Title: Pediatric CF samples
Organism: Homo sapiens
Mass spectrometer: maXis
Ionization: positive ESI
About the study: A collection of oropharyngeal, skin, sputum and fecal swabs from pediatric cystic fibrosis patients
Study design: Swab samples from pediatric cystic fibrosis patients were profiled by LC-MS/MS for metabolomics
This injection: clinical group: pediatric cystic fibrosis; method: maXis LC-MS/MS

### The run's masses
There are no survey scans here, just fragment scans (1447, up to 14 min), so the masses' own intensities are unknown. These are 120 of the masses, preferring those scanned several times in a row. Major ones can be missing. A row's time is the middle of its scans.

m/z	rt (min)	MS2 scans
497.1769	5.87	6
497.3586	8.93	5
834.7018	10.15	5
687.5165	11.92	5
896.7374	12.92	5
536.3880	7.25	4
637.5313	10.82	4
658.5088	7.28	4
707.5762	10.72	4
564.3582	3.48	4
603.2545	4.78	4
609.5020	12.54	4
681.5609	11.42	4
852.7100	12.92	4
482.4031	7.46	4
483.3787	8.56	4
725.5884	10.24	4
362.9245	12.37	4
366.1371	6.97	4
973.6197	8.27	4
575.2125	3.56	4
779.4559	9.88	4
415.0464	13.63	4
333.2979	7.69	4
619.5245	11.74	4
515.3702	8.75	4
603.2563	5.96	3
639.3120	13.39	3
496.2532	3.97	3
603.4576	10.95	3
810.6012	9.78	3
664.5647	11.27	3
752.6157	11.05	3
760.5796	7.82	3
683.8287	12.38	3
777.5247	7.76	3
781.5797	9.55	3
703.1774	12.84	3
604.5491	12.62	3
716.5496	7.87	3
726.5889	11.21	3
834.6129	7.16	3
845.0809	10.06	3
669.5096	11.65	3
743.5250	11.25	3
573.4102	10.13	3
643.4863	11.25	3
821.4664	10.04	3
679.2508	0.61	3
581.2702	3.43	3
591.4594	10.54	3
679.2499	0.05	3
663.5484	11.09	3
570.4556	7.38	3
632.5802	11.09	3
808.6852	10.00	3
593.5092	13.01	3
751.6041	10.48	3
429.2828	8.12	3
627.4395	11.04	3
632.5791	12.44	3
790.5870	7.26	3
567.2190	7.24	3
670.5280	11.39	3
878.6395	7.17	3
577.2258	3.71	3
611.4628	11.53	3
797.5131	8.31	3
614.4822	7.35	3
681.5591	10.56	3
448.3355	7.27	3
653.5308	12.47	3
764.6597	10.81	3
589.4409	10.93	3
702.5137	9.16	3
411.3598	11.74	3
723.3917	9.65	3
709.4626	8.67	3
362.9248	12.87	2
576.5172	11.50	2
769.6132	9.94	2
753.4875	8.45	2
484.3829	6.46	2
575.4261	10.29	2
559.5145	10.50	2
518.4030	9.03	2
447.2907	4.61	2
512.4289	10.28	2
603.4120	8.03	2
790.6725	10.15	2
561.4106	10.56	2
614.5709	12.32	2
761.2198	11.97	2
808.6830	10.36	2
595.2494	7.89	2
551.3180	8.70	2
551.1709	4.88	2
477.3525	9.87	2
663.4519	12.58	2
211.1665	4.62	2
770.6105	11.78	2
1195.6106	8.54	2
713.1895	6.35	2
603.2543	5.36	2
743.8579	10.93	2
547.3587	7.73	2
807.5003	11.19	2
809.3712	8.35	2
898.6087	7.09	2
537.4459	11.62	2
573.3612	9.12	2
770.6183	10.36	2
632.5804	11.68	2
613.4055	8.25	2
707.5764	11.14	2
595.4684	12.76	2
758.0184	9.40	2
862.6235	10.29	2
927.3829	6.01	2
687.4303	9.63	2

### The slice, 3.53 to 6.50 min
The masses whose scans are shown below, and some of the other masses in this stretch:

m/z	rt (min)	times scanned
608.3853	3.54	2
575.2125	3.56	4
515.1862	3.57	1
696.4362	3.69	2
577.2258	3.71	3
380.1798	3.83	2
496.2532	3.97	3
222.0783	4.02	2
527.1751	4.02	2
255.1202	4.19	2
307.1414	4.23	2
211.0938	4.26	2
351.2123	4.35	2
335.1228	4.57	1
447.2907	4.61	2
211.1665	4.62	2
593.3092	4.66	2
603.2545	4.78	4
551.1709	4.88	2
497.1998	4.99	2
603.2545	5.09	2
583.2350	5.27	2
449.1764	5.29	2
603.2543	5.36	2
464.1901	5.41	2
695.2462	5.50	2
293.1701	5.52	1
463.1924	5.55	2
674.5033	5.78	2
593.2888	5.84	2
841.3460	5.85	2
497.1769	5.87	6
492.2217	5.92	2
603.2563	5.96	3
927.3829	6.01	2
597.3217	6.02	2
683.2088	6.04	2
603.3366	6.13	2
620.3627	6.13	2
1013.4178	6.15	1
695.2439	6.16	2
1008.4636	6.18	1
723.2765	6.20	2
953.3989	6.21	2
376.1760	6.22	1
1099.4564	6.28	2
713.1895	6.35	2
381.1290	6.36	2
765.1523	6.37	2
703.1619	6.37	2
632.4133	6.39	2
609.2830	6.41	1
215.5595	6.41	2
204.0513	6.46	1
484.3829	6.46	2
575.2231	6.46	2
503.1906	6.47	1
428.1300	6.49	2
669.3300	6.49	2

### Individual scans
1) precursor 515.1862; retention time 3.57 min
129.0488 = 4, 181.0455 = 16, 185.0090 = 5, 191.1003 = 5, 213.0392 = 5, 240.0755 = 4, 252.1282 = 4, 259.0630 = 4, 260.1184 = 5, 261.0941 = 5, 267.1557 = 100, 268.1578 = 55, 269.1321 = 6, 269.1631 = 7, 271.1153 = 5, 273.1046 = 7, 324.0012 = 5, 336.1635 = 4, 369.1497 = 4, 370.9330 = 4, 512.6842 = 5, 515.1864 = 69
Best ion formula, uncertain: C25H32NaO10+. Another ion of the same compound would help confirm this. (p = 0.65)

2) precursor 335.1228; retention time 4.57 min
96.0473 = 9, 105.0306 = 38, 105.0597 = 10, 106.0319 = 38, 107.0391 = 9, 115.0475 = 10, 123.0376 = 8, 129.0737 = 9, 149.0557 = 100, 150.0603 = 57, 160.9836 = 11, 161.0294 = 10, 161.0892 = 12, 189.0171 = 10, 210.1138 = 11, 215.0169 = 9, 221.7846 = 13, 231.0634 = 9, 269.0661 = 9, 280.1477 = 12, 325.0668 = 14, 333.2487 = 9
Best ion formula, uncertain: C19H20NaO4+. Another ion of the same compound would help confirm this. Some main peaks are unassigned, so the spectrum may be mixed.

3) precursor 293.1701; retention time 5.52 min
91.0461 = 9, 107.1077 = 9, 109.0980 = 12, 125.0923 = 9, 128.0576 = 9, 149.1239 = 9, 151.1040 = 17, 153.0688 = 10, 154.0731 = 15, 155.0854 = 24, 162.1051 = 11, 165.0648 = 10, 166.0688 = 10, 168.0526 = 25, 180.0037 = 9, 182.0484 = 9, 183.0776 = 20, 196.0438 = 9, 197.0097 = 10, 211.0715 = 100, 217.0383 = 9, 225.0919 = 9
No annotation.

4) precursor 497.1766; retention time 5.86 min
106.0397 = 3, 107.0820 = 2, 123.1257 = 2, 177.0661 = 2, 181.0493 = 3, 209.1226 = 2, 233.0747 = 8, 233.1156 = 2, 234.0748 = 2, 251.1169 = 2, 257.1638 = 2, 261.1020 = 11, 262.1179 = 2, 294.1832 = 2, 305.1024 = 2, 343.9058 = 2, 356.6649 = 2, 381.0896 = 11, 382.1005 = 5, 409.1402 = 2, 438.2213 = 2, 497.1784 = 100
Best ion formula, uncertain: C25H30NaO9+. A better scan would help confirm this.

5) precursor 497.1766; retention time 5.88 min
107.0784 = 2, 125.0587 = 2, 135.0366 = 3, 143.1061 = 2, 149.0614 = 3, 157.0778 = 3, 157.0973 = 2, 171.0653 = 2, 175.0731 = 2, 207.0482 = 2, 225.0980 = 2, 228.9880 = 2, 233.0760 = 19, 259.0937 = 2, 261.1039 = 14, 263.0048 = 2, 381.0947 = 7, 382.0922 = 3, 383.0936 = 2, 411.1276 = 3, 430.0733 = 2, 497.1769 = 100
Best ion formula, uncertain: C25H30NaO9+. A better scan would help confirm this.

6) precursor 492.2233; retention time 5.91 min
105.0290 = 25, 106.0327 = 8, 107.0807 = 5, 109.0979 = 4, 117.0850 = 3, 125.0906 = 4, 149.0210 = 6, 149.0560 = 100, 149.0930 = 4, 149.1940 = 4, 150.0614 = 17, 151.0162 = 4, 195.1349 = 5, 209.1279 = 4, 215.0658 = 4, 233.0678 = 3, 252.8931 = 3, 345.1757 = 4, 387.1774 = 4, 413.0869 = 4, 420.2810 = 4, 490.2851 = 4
Best ion formula, uncertain: C25H34NO9+. A better scan would help confirm this. Some main peaks are unassigned, so the spectrum may be mixed.

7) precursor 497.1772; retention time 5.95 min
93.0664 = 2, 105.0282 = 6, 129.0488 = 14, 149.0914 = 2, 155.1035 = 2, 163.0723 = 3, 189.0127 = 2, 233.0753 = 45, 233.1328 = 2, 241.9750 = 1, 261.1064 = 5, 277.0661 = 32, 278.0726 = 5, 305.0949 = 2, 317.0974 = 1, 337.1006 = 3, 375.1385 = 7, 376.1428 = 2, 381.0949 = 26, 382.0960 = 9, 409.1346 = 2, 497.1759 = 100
Best ion formula, uncertain: C25H30NaO9+. A better scan would help confirm this.

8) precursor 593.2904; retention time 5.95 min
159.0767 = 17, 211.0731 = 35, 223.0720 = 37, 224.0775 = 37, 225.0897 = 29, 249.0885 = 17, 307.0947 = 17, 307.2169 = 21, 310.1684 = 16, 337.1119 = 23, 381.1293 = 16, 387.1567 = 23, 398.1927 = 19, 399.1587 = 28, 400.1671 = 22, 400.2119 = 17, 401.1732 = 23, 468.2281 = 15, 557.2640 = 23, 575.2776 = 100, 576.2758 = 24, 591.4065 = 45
Best ion formula, uncertain: C29H46NaO11+. Another ion of the same compound would help confirm this.

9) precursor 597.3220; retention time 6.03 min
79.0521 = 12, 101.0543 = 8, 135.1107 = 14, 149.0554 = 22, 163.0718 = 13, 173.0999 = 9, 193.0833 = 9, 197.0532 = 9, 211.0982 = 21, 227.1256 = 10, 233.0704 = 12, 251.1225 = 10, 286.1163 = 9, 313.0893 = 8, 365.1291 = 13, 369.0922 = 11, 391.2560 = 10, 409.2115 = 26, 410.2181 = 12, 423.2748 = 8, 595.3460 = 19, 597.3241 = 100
Ion formula C29H50NaO11+; adduct and structure open. A better scan would help confirm this.

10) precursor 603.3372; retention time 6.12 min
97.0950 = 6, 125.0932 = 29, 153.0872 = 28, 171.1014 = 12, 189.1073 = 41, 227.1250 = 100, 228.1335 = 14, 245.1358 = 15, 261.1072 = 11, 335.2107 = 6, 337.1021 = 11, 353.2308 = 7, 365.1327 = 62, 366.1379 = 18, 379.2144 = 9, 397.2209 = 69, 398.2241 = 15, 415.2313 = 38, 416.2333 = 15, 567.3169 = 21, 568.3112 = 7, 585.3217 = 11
Losses from the precursor: 2 H2O to 567.3169. Best ion formula, uncertain: C30H51O12+. A better scan would help confirm this. Some main peaks are unassigned, so the spectrum may be mixed.

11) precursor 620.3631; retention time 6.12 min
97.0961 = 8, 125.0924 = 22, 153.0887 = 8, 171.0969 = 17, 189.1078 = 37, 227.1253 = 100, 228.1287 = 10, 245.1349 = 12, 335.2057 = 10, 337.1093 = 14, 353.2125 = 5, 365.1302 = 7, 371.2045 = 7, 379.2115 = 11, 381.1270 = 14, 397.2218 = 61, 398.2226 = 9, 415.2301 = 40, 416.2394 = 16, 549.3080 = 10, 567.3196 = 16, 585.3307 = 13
Best ion formula, uncertain: C30H54NO12+. A better scan would help confirm this. Some main peaks are unassigned, so the spectrum may be mixed.

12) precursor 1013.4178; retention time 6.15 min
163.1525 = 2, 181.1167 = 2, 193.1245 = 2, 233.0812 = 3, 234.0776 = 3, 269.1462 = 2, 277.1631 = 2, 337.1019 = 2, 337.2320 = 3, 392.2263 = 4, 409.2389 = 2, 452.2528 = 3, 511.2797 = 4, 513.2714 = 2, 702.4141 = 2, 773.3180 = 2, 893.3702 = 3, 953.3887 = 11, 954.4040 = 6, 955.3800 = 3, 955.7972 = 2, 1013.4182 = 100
Best ion formula, uncertain: C46H70NaO23+. A better scan would help confirm this.

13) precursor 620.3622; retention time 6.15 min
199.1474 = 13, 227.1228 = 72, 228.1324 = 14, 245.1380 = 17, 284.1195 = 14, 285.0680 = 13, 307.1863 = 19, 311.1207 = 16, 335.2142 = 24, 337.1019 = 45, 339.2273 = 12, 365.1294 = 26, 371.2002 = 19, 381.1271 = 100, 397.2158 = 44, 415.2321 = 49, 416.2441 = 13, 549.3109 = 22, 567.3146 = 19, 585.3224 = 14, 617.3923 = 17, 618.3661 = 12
Best ion formula, uncertain: C30H54NO12+. A better scan would help confirm this.

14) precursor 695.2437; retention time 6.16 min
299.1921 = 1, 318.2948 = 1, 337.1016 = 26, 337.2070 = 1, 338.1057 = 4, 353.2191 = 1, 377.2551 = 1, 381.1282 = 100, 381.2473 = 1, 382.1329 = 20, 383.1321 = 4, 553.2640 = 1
Formula candidates: C35H39N2O13+ 0.09.

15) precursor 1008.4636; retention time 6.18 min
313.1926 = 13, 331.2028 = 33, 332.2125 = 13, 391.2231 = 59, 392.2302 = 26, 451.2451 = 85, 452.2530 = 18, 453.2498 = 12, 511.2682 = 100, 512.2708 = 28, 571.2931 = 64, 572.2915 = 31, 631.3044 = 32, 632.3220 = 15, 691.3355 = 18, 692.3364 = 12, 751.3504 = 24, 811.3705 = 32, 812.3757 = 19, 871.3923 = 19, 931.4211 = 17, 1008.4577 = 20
Best ion formula, uncertain: C46H74NO23+. Another ion of the same compound would help confirm this. (p = 0.69)

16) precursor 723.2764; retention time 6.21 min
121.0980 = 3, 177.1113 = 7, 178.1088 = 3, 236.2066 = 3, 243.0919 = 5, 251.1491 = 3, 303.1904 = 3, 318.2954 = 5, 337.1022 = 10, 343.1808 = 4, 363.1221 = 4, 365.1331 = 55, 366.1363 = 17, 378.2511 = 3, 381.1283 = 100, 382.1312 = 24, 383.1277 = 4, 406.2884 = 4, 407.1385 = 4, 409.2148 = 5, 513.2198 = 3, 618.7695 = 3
Best ion formula, uncertain: C40H44NaO11+. A better scan would help confirm this. (p = 0.77)

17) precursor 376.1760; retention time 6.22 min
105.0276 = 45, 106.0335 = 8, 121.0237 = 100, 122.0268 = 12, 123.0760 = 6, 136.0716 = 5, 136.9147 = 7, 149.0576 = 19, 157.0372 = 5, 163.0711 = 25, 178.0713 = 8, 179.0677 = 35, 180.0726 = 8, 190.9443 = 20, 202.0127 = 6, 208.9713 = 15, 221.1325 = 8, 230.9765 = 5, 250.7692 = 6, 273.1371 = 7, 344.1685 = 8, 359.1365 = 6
Best ion formula, uncertain: C20H26NO6+. A better scan would help confirm this. Some main peaks are unassigned, so the spectrum may be mixed.

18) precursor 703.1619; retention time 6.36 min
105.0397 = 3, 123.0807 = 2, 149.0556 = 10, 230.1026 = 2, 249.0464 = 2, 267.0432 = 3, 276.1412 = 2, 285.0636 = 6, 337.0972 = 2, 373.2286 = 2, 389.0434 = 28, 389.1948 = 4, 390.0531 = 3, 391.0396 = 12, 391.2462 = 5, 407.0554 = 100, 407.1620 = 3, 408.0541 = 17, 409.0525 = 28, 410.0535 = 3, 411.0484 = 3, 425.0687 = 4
Formula candidates: C28H35N2O17S+ 0.49.

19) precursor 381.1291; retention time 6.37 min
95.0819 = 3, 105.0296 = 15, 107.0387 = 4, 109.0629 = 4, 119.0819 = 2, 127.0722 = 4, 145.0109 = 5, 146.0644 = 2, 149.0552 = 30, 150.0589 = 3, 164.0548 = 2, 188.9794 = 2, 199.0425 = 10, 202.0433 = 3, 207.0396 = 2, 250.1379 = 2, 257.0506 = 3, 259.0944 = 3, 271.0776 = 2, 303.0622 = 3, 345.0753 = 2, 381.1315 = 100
Fragments: 145.0109 C3H6NaO5+, 127.0722 C5H12NaO2+, 109.0629 C5H10NaO+. Best ion formula, uncertain: C20H22NaO6+.

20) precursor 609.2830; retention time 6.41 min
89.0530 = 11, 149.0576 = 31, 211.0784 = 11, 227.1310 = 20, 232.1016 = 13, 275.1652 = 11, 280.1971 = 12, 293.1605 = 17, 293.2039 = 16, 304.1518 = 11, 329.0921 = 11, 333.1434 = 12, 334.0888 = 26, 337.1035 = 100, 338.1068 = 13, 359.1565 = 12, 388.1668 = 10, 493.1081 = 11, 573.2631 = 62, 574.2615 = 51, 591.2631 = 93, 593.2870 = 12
Losses from the precursor: 2 H2O to 573.2631.

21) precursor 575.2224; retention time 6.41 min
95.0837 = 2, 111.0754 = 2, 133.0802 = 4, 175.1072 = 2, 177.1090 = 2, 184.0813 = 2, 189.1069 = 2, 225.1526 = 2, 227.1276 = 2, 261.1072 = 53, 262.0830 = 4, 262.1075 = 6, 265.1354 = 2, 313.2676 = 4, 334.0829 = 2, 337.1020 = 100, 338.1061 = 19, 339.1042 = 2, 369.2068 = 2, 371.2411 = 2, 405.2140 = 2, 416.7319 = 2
Best ion formula, uncertain: C31H36NaO9+. (p = 0.60)

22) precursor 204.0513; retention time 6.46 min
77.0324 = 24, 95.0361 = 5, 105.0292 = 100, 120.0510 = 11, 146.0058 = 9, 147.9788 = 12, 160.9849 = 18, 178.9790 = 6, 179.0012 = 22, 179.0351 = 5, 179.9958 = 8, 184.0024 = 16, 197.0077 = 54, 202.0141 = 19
Likely calcium adduct ion: CaC4H15NO4Na+. (p = 0.52)

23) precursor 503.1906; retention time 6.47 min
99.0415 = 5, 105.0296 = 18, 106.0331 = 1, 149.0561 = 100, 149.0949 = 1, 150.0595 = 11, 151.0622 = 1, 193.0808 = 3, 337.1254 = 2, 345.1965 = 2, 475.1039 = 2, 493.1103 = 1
Best ion formula, uncertain: C26H31O10+. A better scan would help confirm this. Some main peaks are unassigned, so the spectrum may be mixed.

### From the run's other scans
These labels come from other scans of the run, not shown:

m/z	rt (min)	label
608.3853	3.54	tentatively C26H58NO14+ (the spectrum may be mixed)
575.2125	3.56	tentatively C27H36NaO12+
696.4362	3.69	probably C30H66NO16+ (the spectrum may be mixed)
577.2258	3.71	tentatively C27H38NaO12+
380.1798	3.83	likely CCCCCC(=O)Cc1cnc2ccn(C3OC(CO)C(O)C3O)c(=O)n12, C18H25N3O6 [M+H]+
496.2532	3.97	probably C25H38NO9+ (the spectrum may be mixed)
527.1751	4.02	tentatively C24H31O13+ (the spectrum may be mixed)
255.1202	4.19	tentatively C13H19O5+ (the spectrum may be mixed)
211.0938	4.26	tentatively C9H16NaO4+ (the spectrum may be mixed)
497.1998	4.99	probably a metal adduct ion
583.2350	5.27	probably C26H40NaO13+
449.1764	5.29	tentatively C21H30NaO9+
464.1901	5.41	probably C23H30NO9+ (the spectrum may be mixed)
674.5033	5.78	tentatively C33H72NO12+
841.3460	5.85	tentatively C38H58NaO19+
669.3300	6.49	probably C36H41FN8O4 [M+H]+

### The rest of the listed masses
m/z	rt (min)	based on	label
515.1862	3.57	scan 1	tentatively C25H32NaO10+
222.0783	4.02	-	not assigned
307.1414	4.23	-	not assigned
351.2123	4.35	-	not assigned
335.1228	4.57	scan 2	tentatively C19H20NaO4+ (the spectrum may be mixed)
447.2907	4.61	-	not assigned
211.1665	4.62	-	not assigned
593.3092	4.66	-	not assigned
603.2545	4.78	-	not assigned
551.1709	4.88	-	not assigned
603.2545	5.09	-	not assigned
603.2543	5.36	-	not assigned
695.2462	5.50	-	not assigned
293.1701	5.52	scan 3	not assigned
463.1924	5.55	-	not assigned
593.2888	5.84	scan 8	tentatively C29H46NaO11+
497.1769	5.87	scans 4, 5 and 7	tentatively C25H30NaO9+
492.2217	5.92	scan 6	tentatively C25H34NO9+ (the spectrum may be mixed)
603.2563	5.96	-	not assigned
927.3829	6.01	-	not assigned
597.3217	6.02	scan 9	probably C29H50NaO11+
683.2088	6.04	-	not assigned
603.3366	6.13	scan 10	tentatively C30H51O12+ (the spectrum may be mixed)
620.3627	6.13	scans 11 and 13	tentatively C30H54NO12+ (the spectrum may be mixed)
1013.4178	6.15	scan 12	tentatively C46H70NaO23+
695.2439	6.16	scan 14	not assigned
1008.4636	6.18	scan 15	tentatively C46H74NO23+
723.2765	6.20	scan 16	tentatively C40H44NaO11+
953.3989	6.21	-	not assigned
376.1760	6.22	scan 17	tentatively C20H26NO6+ (the spectrum may be mixed)
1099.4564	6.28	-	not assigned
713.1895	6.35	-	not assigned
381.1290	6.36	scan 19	tentatively C20H22NaO6+
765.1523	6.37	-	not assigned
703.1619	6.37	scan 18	not assigned
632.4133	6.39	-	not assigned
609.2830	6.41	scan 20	not assigned
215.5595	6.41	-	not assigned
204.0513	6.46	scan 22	probably a calcium adduct ion
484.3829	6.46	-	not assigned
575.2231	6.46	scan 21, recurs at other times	tentatively C31H36NaO9+ (perhaps background, or a peak's tail)
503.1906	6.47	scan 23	tentatively C26H31O10+ (the spectrum may be mixed)
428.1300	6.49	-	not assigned